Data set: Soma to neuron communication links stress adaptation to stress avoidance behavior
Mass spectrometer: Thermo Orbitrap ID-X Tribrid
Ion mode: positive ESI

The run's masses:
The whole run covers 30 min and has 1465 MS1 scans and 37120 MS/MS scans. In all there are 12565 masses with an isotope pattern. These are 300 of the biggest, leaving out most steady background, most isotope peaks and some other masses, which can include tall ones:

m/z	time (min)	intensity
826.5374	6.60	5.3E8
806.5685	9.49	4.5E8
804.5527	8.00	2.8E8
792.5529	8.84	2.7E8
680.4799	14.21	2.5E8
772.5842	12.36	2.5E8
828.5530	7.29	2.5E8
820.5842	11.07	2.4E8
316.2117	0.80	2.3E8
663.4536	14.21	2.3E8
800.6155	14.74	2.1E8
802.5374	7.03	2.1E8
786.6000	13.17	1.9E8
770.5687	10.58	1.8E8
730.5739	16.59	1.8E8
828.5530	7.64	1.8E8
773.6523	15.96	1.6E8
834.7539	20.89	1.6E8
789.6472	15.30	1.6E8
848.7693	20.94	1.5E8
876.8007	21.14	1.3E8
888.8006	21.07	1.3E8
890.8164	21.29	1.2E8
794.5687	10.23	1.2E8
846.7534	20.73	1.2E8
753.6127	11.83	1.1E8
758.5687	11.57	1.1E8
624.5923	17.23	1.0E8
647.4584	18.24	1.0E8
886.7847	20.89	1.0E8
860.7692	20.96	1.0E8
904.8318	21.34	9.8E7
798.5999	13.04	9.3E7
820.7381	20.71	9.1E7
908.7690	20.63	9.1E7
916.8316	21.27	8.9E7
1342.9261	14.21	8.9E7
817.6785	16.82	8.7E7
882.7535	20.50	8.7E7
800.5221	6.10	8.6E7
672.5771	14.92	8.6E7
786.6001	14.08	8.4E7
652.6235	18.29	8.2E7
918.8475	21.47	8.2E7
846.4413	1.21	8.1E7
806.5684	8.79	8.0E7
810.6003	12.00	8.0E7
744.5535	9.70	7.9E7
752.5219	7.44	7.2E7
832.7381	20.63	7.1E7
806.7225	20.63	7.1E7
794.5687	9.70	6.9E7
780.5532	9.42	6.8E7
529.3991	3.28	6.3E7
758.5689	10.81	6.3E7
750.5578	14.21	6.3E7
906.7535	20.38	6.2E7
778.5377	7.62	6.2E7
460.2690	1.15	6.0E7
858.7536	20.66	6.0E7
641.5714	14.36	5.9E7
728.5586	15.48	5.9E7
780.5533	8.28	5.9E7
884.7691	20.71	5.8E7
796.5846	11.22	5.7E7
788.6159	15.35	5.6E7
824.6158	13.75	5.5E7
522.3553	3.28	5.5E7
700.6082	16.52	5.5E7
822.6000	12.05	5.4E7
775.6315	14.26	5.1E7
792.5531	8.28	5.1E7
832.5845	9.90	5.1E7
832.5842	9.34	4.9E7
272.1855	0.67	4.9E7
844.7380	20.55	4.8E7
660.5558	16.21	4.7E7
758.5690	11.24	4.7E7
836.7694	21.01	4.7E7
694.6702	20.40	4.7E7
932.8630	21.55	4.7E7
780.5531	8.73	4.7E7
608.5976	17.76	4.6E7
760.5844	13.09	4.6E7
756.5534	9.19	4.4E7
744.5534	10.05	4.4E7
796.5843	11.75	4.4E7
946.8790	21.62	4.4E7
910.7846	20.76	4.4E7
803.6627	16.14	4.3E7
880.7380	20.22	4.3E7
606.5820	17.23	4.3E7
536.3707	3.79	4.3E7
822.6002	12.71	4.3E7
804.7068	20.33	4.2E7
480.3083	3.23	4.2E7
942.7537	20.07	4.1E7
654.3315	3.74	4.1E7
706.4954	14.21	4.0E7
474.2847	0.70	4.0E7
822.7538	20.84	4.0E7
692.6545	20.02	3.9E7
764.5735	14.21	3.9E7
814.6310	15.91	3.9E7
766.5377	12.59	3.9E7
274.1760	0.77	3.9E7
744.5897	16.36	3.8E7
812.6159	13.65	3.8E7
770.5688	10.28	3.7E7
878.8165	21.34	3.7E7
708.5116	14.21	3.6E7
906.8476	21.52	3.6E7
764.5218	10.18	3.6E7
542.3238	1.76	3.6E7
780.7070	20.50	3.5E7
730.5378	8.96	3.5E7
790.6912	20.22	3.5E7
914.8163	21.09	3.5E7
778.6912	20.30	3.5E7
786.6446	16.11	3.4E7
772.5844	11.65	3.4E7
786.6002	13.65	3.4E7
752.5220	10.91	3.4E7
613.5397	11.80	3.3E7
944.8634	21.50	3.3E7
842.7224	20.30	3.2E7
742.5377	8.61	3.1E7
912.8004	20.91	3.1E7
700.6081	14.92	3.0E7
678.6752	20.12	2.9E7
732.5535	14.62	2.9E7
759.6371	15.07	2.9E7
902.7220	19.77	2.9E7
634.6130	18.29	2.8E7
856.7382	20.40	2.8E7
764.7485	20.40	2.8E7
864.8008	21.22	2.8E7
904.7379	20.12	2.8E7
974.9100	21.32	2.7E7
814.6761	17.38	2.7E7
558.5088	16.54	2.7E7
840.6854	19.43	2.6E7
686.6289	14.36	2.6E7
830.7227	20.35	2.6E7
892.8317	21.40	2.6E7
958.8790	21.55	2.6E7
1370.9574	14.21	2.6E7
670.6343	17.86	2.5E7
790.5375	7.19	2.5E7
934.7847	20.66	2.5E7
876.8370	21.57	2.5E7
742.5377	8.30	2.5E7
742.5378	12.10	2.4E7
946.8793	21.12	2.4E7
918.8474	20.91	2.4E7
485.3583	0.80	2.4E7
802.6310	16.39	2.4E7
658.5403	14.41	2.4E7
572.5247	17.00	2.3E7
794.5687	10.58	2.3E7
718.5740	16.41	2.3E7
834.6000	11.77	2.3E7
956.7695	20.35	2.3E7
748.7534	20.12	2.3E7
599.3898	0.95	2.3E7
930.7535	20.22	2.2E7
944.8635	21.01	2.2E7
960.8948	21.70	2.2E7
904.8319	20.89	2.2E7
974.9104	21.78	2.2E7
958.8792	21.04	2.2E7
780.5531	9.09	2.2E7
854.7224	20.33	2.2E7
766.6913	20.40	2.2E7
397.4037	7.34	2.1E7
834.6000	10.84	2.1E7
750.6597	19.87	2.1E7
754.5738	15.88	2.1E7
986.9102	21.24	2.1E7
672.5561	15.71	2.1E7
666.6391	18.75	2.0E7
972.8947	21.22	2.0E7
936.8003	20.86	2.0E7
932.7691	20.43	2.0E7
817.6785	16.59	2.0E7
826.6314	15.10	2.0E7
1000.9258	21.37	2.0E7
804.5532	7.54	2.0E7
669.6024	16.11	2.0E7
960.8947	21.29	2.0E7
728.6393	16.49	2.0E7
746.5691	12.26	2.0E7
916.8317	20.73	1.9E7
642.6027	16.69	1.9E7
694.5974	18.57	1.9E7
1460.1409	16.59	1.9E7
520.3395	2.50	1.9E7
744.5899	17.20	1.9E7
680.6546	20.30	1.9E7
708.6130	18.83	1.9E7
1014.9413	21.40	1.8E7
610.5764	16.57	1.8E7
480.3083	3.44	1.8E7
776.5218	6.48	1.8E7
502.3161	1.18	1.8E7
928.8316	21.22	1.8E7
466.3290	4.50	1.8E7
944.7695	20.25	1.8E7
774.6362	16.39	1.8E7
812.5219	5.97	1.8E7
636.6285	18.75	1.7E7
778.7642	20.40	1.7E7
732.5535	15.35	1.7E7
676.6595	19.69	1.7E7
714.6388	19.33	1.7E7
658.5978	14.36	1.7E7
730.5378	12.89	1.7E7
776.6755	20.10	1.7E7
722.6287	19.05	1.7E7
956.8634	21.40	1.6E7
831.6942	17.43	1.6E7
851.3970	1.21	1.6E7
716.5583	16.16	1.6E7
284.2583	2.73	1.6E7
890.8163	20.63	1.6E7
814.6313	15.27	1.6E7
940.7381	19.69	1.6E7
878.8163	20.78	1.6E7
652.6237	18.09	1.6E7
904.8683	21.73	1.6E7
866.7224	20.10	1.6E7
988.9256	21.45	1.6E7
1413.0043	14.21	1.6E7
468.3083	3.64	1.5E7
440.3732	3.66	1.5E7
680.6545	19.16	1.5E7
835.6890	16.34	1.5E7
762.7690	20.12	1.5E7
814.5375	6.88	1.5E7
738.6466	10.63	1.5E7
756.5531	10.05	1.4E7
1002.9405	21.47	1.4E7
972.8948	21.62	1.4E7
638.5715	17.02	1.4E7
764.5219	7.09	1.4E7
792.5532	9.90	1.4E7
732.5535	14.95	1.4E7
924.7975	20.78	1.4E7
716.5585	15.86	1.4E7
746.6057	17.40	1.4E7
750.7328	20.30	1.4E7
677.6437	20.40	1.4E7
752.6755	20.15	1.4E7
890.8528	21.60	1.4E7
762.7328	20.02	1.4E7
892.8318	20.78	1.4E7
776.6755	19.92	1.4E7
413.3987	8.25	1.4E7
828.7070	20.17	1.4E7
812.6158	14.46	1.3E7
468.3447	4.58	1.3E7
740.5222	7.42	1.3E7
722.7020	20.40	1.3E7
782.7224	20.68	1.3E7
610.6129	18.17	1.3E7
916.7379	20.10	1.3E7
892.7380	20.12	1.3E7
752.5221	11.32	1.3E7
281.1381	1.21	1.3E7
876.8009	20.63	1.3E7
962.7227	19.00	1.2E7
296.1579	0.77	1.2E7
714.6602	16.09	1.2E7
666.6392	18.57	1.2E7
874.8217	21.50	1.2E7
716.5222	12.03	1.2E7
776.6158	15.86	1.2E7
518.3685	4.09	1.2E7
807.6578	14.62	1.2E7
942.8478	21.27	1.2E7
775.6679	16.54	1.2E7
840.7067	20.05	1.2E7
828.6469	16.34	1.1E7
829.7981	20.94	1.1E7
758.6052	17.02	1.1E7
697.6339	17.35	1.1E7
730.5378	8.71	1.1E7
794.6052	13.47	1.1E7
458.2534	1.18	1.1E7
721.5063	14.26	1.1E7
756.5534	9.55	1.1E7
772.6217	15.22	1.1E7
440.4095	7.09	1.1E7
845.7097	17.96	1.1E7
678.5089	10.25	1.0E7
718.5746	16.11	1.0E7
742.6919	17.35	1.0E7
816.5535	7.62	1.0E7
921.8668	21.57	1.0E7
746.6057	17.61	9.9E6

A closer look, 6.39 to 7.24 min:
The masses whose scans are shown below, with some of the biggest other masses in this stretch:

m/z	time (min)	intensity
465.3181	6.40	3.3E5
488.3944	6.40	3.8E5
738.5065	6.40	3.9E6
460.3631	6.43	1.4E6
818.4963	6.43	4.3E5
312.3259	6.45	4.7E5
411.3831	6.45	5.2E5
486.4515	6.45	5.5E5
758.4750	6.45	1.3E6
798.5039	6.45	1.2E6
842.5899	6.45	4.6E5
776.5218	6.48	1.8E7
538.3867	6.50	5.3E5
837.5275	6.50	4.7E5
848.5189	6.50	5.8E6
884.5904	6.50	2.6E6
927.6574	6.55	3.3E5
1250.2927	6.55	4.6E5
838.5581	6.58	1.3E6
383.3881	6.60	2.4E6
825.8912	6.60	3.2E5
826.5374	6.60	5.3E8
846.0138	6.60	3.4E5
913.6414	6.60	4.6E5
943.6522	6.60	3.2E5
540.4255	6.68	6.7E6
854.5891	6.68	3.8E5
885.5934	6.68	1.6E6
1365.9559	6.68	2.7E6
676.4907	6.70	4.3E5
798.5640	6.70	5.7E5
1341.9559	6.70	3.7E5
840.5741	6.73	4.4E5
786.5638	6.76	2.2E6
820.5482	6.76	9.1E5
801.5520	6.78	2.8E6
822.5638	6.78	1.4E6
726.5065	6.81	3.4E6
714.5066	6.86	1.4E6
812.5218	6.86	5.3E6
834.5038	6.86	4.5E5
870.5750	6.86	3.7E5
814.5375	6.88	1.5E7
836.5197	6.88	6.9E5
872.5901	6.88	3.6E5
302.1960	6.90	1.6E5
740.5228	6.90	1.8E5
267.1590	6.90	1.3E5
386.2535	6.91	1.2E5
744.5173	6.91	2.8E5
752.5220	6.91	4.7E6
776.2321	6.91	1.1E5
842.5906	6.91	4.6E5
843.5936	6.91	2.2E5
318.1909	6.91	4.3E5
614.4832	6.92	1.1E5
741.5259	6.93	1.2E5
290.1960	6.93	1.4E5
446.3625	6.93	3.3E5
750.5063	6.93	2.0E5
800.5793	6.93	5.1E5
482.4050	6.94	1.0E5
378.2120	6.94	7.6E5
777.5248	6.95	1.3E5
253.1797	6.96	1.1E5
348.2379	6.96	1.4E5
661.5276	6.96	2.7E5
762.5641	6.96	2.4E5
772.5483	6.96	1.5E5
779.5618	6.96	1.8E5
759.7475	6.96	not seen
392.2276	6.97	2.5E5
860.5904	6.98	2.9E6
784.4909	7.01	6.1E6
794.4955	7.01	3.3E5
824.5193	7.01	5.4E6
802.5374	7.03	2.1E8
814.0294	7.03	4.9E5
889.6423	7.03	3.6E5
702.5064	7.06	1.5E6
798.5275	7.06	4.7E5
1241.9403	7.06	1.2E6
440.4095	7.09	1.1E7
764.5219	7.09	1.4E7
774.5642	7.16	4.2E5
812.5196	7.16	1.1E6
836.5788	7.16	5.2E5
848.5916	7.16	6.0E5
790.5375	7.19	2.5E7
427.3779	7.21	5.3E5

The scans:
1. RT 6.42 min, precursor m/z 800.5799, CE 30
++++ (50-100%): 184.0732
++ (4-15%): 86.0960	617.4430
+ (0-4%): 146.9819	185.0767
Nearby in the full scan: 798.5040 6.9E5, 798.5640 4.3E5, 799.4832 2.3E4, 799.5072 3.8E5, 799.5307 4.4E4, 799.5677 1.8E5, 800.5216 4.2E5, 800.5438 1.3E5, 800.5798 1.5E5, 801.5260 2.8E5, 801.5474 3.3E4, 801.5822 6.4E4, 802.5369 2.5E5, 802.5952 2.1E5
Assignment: Tentatively the lipid PC 36:3;O (C44H82NO9P, [M+H]+). (p = 0.64) The spectrum may be mixed.
Fragment ions: 184.0732 = C5H15NO4P+; 86.0960 = C5H12N+

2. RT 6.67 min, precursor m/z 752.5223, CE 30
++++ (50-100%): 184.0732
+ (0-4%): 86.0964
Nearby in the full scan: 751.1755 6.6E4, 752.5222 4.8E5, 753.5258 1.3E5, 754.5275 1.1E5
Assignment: Lipid PC 34:5 (C42H74NO8P, [M+H]+); chains and positions are not fixed. (p = 0.99).
Fragment ions: 184.0732 = C5H15NO4P+

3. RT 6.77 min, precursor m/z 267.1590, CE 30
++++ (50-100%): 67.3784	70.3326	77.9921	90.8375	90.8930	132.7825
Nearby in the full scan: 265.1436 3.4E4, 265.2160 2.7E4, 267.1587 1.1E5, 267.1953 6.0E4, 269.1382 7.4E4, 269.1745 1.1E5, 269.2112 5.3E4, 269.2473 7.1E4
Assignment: Ion formula C15H23O4+; adduct and structure open. This scan alone may not settle the call. Much of the strong signal is not assigned to this ion.

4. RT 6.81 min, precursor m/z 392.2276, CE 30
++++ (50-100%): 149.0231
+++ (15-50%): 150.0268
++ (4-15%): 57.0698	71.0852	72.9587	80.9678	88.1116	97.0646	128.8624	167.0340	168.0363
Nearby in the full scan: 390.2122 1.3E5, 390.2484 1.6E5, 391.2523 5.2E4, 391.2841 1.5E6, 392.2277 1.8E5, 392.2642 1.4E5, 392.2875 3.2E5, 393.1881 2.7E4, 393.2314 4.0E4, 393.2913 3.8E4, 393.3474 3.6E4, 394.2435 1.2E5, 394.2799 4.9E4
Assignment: Tentative composition C18H34NO8+. The call may need more than this one scan. (p = 0.73) The spectrum may be mixed.
Fragment ions: 167.0340 = C8H7O4+; 149.0231 = C8H5O3+; 97.0646 = C6H9O+; 71.0852 = C5H11+; 57.0698 = C4H9+

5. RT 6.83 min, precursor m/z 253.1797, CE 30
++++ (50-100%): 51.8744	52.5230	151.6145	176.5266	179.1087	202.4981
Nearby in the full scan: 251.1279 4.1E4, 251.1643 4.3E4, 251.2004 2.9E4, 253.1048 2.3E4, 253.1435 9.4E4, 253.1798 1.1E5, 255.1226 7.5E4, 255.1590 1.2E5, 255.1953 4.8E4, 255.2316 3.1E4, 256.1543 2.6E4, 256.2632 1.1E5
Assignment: Ion formula C15H25O3+; adduct and structure open. This scan alone may not settle the call. Much of the strong signal is not assigned to this ion. The spectrum may be mixed.

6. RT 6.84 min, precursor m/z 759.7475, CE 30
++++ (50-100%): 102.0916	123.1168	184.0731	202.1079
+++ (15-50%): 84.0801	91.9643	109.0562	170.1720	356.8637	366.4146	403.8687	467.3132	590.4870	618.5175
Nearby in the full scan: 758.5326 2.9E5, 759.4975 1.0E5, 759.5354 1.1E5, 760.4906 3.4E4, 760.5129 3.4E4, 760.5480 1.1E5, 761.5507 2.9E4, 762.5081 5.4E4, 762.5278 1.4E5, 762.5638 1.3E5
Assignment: By mass alone: 123.1168 C9H15+, 84.0801 C5H10N+. Possible markers: 84.0801 (lysine or pipecolate immonium). No formula scored well. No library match.

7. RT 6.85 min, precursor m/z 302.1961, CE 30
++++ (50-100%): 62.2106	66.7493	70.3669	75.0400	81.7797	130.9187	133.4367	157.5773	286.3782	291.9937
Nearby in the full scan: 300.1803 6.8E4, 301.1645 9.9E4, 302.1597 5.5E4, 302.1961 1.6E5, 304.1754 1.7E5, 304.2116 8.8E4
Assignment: Ion formula C15H28NO5+; adduct and structure open. This scan alone may not settle the call. Much of the strong signal is not assigned to this ion.

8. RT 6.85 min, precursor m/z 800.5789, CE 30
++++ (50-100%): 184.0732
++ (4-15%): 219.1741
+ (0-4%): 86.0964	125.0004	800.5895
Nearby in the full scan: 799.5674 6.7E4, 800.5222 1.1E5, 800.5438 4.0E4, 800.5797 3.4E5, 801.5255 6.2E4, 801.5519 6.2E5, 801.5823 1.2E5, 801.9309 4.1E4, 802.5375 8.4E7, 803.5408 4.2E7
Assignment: Tentative composition C44H83NO9P+. (p = 0.88). Likely class: Glycerophospholipids.
Fragment ions: 219.1741 = C15H23O+; 184.0732 = C5H15NO4P+

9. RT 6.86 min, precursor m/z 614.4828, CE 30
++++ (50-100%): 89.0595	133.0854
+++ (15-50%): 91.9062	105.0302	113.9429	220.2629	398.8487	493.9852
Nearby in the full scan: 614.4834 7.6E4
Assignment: Tentative composition C31H68NO10+. (p = 0.63).
Fragment ions: 133.0854 = C6H13O3+; 89.0595 = C4H9O2+
Structure candidates for C31H64O10 [M+NH4]+, most likely first: CCCCCCCCCCCCCOCCOCCOCCOCCOCCOCCOCCOCCOCCO: 20%; other: 80%

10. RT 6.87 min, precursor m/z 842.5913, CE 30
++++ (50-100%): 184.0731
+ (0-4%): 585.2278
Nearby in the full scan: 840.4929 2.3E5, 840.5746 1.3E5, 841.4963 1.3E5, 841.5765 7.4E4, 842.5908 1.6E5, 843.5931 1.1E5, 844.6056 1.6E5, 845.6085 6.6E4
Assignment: Tentatively the lipid PC 38:4;O2 (C46H84NO10P, [M+H]+). This scan alone may not settle the call. (p = 0.60).
Fragment ions: 184.0731 = C5H15NO4P+

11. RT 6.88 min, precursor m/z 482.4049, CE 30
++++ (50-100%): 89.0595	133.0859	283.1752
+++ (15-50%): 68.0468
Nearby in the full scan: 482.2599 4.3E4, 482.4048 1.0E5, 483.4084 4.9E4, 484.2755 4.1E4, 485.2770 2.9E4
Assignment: C25H56NO7+; most likely C25H52O7 as [M+NH4]+. No structure assigned. (p = 0.92). Likely class: Organooxygen compounds. This scan alone may not settle the call.
Fragment ions: 283.1752 = C12H27O7+

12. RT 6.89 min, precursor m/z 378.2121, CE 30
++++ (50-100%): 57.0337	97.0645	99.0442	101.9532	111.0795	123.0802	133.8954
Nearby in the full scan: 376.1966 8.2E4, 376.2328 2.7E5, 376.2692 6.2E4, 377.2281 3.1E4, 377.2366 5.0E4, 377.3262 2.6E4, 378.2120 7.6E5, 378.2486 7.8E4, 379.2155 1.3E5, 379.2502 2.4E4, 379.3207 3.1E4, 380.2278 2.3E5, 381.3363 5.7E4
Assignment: C17H32NO8+; most likely C17H28O8 as [M+NH4]+. No structure assigned. (p = 0.85).
Fragment ions: 123.0802 = C8H11O+; 111.0795 = C7H11O+; 99.0442 = C5H7O2+; 97.0645 = C6H9O+; 57.0337 = C3H5O+
Structure candidates for C17H28O8 [M+NH4]+, most likely first: C(OCC(COCC1CO1)(COCC1CO1)COCC1CO1)C1CO1: 27%; CCC(=O)OCC(COC(=O)CC)(COC(=O)CC)COC(=O)CC: 5%; other: 68%

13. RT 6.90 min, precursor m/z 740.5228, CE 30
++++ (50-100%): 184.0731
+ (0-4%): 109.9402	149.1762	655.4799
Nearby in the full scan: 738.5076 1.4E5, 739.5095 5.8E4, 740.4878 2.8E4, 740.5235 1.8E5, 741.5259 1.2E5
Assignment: C41H75NO8P+; most likely C41H74NO8P as [M+H]+. No structure assigned. (p = 0.82). Likely class: Glycerophospholipids.
Fragment ions: 184.0731 = C5H15NO4P+

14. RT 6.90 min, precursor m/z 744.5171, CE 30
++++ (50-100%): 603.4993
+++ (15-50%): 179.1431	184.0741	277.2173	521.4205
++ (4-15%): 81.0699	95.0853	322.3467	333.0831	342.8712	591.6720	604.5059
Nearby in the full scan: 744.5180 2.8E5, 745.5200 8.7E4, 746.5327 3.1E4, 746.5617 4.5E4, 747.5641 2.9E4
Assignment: Tentative composition C40H75NO9P+. This scan alone may not settle the call.

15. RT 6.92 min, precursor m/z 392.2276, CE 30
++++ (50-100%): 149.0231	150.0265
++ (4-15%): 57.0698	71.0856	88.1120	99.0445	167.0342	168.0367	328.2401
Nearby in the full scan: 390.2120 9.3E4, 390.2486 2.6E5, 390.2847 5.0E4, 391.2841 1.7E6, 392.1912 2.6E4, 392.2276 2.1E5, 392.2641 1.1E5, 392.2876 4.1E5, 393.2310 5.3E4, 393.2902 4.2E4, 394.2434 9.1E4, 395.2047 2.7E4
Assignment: Tentative composition C18H34NO8+. The call may need more than this one scan. (p = 0.73) The spectrum may be mixed.
Fragment ions: 167.0342 = C8H7O4+; 149.0231 = C8H5O3+; 99.0445 = C5H7O2+; 71.0856 = C5H11+; 57.0698 = C4H9+

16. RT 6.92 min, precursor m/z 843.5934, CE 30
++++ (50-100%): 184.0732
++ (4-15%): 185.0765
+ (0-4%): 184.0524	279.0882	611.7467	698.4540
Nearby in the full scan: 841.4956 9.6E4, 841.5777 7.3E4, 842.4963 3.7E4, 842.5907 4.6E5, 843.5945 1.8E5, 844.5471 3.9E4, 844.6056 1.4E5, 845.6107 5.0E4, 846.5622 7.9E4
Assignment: Tentatively the lipid PC 38:4;O2 (C46H84NO10P, [M+H]+). What was isolated is the M+1 isotope of that ion. (p = 0.60)

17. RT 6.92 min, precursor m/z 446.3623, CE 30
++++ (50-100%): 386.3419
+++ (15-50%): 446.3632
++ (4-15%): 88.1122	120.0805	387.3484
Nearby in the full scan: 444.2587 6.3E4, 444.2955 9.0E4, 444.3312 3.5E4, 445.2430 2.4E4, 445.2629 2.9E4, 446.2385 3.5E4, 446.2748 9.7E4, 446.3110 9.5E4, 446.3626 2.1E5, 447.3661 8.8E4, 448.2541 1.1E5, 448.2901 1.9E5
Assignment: Tentative composition C28H48NO3+. This scan alone may not settle the call. (p = 0.89) The spectrum may be mixed.
Fragment ions: 446.3632 = C28H48NO3+ precursor; 386.3419 = C26H44NO+; 120.0805 = C8H10N+; 88.1122 = C5H14N+

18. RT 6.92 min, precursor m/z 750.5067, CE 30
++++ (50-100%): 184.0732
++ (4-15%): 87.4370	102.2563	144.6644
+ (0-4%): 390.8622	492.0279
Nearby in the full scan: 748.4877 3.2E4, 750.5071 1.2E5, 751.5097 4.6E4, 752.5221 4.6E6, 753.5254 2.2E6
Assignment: C42H73NO8P+; most likely C42H72NO8P as [M+H]+. No structure assigned. (p = 0.76). Likely class: Glycerophospholipids.
Fragment ions: 184.0732 = C5H15NO4P+

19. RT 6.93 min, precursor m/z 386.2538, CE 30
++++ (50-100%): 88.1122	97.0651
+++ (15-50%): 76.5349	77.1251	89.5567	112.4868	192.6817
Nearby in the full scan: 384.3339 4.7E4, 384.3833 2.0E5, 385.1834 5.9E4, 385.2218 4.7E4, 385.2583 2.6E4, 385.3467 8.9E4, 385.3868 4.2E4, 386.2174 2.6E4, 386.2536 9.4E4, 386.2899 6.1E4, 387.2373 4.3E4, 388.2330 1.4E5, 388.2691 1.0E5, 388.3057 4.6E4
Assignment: Tentative composition C20H36NO6+. This scan alone may not settle the call.

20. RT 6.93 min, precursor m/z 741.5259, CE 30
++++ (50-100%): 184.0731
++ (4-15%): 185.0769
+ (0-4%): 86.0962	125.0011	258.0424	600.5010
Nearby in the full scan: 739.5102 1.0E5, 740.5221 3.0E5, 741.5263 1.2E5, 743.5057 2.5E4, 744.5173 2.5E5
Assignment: Tentative composition C41H75NO8P+.

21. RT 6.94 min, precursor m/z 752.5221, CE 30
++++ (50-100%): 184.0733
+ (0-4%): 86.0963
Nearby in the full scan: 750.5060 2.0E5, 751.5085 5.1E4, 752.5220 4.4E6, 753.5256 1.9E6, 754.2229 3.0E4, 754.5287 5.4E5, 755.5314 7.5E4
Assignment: C42H75NO8P+; most likely C42H74NO8P as [M+H]+. No structure assigned. (p = 0.99). Likely class: Glycerophospholipids.
Fragment ions: 184.0733 = C5H15NO4P+

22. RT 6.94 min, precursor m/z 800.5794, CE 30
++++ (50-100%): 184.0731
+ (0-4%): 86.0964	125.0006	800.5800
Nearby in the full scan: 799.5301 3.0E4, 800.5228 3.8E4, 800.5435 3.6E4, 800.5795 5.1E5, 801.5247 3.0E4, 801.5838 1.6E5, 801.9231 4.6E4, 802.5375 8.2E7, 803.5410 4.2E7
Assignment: Tentative composition C44H83NO9P+. (p = 0.88). Likely class: Glycerophospholipids.
Fragment ions: 800.5800 = C44H83NO9P+ precursor; 184.0731 = C5H15NO4P+

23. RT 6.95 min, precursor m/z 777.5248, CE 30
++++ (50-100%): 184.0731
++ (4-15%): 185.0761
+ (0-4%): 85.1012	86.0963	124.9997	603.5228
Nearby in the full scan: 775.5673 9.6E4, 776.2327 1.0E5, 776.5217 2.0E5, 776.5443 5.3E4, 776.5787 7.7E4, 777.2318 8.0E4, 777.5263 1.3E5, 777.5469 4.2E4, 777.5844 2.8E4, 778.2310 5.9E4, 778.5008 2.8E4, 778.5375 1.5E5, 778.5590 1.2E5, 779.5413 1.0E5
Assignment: Lipid PC 36:7 (C44H74NO8P, [M+H]+); chains and positions are not fixed. What was isolated is the M+1 isotope of that ion. (p = 0.91) The spectrum may be mixed.

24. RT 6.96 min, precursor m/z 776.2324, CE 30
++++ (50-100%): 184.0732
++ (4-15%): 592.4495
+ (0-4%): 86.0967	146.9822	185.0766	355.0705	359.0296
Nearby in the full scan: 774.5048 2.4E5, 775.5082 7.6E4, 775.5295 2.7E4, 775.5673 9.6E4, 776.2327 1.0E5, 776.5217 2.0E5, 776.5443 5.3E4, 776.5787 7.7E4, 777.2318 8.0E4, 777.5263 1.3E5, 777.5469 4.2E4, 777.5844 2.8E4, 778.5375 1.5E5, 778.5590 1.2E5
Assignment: Likely siloxane background ion. This scan alone may not settle the call. (p = 0.93) The spectrum may be mixed.

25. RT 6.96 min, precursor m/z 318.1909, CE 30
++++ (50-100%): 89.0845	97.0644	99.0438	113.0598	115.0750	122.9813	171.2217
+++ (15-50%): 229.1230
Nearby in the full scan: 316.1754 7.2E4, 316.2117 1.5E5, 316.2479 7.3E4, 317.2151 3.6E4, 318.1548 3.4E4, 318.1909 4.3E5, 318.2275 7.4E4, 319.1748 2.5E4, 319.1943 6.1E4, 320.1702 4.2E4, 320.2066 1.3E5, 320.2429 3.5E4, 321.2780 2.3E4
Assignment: Tentative composition C15H28NO6+. (p = 0.83).
Fragment ions: 115.0750 = C6H11O2+; 113.0598 = C6H9O2+; 99.0438 = C5H7O2+; 97.0644 = C6H9O+

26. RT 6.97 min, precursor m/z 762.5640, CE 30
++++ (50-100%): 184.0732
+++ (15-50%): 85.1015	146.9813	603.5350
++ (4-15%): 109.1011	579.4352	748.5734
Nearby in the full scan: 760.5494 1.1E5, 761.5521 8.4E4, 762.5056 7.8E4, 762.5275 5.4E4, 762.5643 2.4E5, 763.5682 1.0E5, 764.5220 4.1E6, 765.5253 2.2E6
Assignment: Probably PS O-35:1, C41H80NO9P, as [M+H]+. This scan alone may not settle the call. (p = 0.77).
Fragment ions: 603.5350 = C39H71O4+; 184.0732 = C5H15NO4P+; 109.1011 = C8H13+; 85.1015 = C6H13+

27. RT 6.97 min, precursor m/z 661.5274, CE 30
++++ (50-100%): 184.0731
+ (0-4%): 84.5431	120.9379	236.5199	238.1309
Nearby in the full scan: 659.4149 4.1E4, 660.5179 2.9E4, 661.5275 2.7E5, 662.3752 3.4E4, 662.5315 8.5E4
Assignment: C36H74N2O6P+; most likely C36H73N2O6P as [M+H]+. No structure assigned. (p = 0.90). Likely class: Sphingolipids.
Fragment ions: 184.0731 = C5H15NO4P+

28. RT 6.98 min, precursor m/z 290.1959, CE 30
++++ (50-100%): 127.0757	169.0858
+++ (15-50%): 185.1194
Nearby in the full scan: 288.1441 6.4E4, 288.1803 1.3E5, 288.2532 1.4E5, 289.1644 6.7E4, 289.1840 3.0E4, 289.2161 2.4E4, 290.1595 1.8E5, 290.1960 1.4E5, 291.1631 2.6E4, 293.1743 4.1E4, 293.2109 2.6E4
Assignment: Tentative composition C14H28NO5+. This scan alone may not settle the call. Much of the strong signal is not assigned to this ion. The spectrum may be mixed.

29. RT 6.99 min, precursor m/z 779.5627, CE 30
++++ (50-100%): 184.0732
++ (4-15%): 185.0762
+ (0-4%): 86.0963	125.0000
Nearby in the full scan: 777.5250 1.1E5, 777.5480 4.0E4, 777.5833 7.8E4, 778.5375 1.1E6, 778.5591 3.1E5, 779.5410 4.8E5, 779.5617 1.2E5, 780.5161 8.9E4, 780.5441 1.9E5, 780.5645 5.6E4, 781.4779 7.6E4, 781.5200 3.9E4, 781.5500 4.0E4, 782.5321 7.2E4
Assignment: Tentatively the lipid PS 35:0 (C41H80NO10P, [M+H]+). What was isolated is the M+1 isotope of that ion. (p = 0.67) The spectrum may be mixed.

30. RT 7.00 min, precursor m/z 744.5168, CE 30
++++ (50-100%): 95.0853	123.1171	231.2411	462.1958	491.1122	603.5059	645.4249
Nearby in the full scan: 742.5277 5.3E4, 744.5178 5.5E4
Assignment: Tentative composition C40H75NO9P+.

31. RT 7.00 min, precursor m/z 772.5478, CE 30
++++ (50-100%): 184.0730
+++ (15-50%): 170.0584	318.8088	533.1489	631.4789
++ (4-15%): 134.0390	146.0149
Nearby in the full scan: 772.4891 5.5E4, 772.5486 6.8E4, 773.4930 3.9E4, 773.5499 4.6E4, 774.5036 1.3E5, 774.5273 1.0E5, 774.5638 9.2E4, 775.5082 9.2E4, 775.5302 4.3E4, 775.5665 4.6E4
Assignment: Tentatively the lipid PC 34:3;O (C42H78NO9P, [M+H]+). (p = 0.63).
Fragment ions: 631.4789 = C38H65NO6+•; 184.0730 = C5H15NO4P+

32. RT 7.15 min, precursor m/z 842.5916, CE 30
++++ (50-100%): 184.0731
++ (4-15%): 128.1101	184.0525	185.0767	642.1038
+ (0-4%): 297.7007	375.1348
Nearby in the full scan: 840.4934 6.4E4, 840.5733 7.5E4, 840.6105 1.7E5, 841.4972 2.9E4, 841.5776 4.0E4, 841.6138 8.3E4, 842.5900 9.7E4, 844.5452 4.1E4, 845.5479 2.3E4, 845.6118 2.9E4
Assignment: Ion formula C46H85NO10P+; adduct and structure open. (p = 0.96).
Fragment ions: 184.0731 = C5H15NO4P+

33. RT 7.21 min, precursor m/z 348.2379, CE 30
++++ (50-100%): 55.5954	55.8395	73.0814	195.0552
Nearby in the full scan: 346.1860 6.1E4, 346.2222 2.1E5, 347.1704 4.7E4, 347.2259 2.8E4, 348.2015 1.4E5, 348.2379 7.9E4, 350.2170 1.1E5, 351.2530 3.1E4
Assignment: Tentative composition C17H34NO6+. This scan alone may not settle the call. Much of the strong signal is not assigned to this ion. The spectrum may be mixed.

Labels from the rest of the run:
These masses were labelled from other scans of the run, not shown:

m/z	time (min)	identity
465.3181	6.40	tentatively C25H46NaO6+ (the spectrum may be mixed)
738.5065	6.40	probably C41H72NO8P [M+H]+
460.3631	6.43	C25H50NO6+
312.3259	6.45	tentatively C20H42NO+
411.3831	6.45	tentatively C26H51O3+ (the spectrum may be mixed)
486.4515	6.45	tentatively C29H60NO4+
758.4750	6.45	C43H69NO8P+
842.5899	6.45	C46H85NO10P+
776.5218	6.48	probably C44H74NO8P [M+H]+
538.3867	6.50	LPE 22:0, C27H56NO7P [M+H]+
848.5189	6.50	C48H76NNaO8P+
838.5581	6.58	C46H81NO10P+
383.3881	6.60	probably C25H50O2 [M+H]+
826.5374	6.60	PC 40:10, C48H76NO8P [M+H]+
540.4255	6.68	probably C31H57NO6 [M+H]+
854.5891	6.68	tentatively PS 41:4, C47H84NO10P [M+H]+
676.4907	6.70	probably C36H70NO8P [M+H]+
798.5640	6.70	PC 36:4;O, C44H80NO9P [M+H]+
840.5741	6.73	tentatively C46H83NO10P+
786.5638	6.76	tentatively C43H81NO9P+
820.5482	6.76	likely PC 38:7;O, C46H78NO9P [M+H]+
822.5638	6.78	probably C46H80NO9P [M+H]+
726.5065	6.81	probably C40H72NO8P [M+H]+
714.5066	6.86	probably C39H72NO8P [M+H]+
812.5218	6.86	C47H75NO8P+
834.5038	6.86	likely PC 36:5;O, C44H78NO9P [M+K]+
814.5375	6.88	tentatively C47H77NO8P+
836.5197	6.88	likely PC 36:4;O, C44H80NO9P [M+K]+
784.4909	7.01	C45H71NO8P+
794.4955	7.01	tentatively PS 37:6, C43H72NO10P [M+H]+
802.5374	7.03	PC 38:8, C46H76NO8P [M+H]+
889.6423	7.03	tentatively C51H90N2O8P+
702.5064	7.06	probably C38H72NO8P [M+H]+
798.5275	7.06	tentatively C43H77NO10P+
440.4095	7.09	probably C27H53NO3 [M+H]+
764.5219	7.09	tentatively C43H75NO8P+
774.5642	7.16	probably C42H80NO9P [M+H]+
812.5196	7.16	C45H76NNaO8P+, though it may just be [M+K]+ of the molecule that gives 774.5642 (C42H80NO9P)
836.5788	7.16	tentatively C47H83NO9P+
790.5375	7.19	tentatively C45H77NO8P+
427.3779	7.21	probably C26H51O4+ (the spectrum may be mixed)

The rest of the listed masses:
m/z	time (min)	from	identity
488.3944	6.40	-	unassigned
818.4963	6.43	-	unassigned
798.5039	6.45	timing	probably [M+Na]+ of the molecule that gives 776.5218 (C44H74NO8P)
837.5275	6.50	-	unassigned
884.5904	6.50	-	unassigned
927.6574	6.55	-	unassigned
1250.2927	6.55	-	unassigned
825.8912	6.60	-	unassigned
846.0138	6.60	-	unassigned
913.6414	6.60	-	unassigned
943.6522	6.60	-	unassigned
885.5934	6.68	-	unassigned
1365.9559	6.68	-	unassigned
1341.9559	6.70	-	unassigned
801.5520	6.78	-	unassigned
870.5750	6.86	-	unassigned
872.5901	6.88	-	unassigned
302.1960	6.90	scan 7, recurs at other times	probably C15H28NO5+ (the spectrum may be mixed) (perhaps background, or a peak's tail)
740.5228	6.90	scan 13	probably C41H74NO8P [M+H]+
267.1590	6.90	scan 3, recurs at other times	probably C15H23O4+ (the spectrum may be mixed) (perhaps background, or a peak's tail)
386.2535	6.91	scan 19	tentatively C20H36NO6+
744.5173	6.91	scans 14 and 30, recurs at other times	tentatively C40H75NO9P+ (perhaps background, or a peak's tail)
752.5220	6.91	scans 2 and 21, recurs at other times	PC 34:5, C42H74NO8P [M+H]+ (perhaps background, or a peak's tail)
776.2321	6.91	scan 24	probably a siloxane background ion
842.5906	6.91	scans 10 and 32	tentatively PC 38:4;O2, C46H84NO10P [M+H]+
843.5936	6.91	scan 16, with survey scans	probably an isotope peak of 842.5906
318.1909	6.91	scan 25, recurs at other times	tentatively C15H28NO6+ (perhaps background, or a peak's tail)
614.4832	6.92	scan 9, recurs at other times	tentatively C31H68NO10+ (perhaps background, or a peak's tail)
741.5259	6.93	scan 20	perhaps an isotope peak of C41H75NO8P+
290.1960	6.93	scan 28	tentatively C14H28NO5+ (the spectrum may be mixed)
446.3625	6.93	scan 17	tentatively C28H48NO3+ (the spectrum may be mixed)
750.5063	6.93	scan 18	probably C42H72NO8P [M+H]+
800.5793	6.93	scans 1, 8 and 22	tentatively PC 36:3;O, C44H82NO9P [M+H]+ (the spectrum may be mixed)
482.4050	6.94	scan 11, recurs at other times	probably C25H52O7 [M+NH4]+ (perhaps background, or a peak's tail)
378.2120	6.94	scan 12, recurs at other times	probably C17H28O8 [M+NH4]+ (perhaps background, or a peak's tail)
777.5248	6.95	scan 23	perhaps an isotope peak of C44H75NO8P+
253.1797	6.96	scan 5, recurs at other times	probably C15H25O3+ (the spectrum may be mixed) (perhaps background, or a peak's tail)
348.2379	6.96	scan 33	tentatively C17H34NO6+ (the spectrum may be mixed)
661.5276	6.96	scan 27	probably C36H73N2O6P [M+H]+
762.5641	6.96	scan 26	likely PS O-35:1, C41H80NO9P [M+H]+
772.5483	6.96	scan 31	tentatively PC 34:3;O, C42H78NO9P [M+H]+
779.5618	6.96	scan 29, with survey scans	probably an isotope peak of 778.5588
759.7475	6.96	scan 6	unassigned
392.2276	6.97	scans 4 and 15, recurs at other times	tentatively C18H34NO8+ (the spectrum may be mixed) (perhaps background, or a peak's tail)
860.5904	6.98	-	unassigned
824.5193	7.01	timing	probably [M+Na]+ of the molecule that gives 802.5374 (PC 38:8)
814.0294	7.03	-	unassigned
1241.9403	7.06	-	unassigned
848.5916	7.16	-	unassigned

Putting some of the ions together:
- At 6.48 min, 2 masses probably come from one molecule, C44H74NO8P: 776.5218 [M+H]+ and 798.5039 [M+Na]+.
- At 7.03 min, 2 masses probably come from one molecule, PC 38:8 (C46H76NO8P): 802.5374 [M+H]+ and 824.5193 [M+Na]+.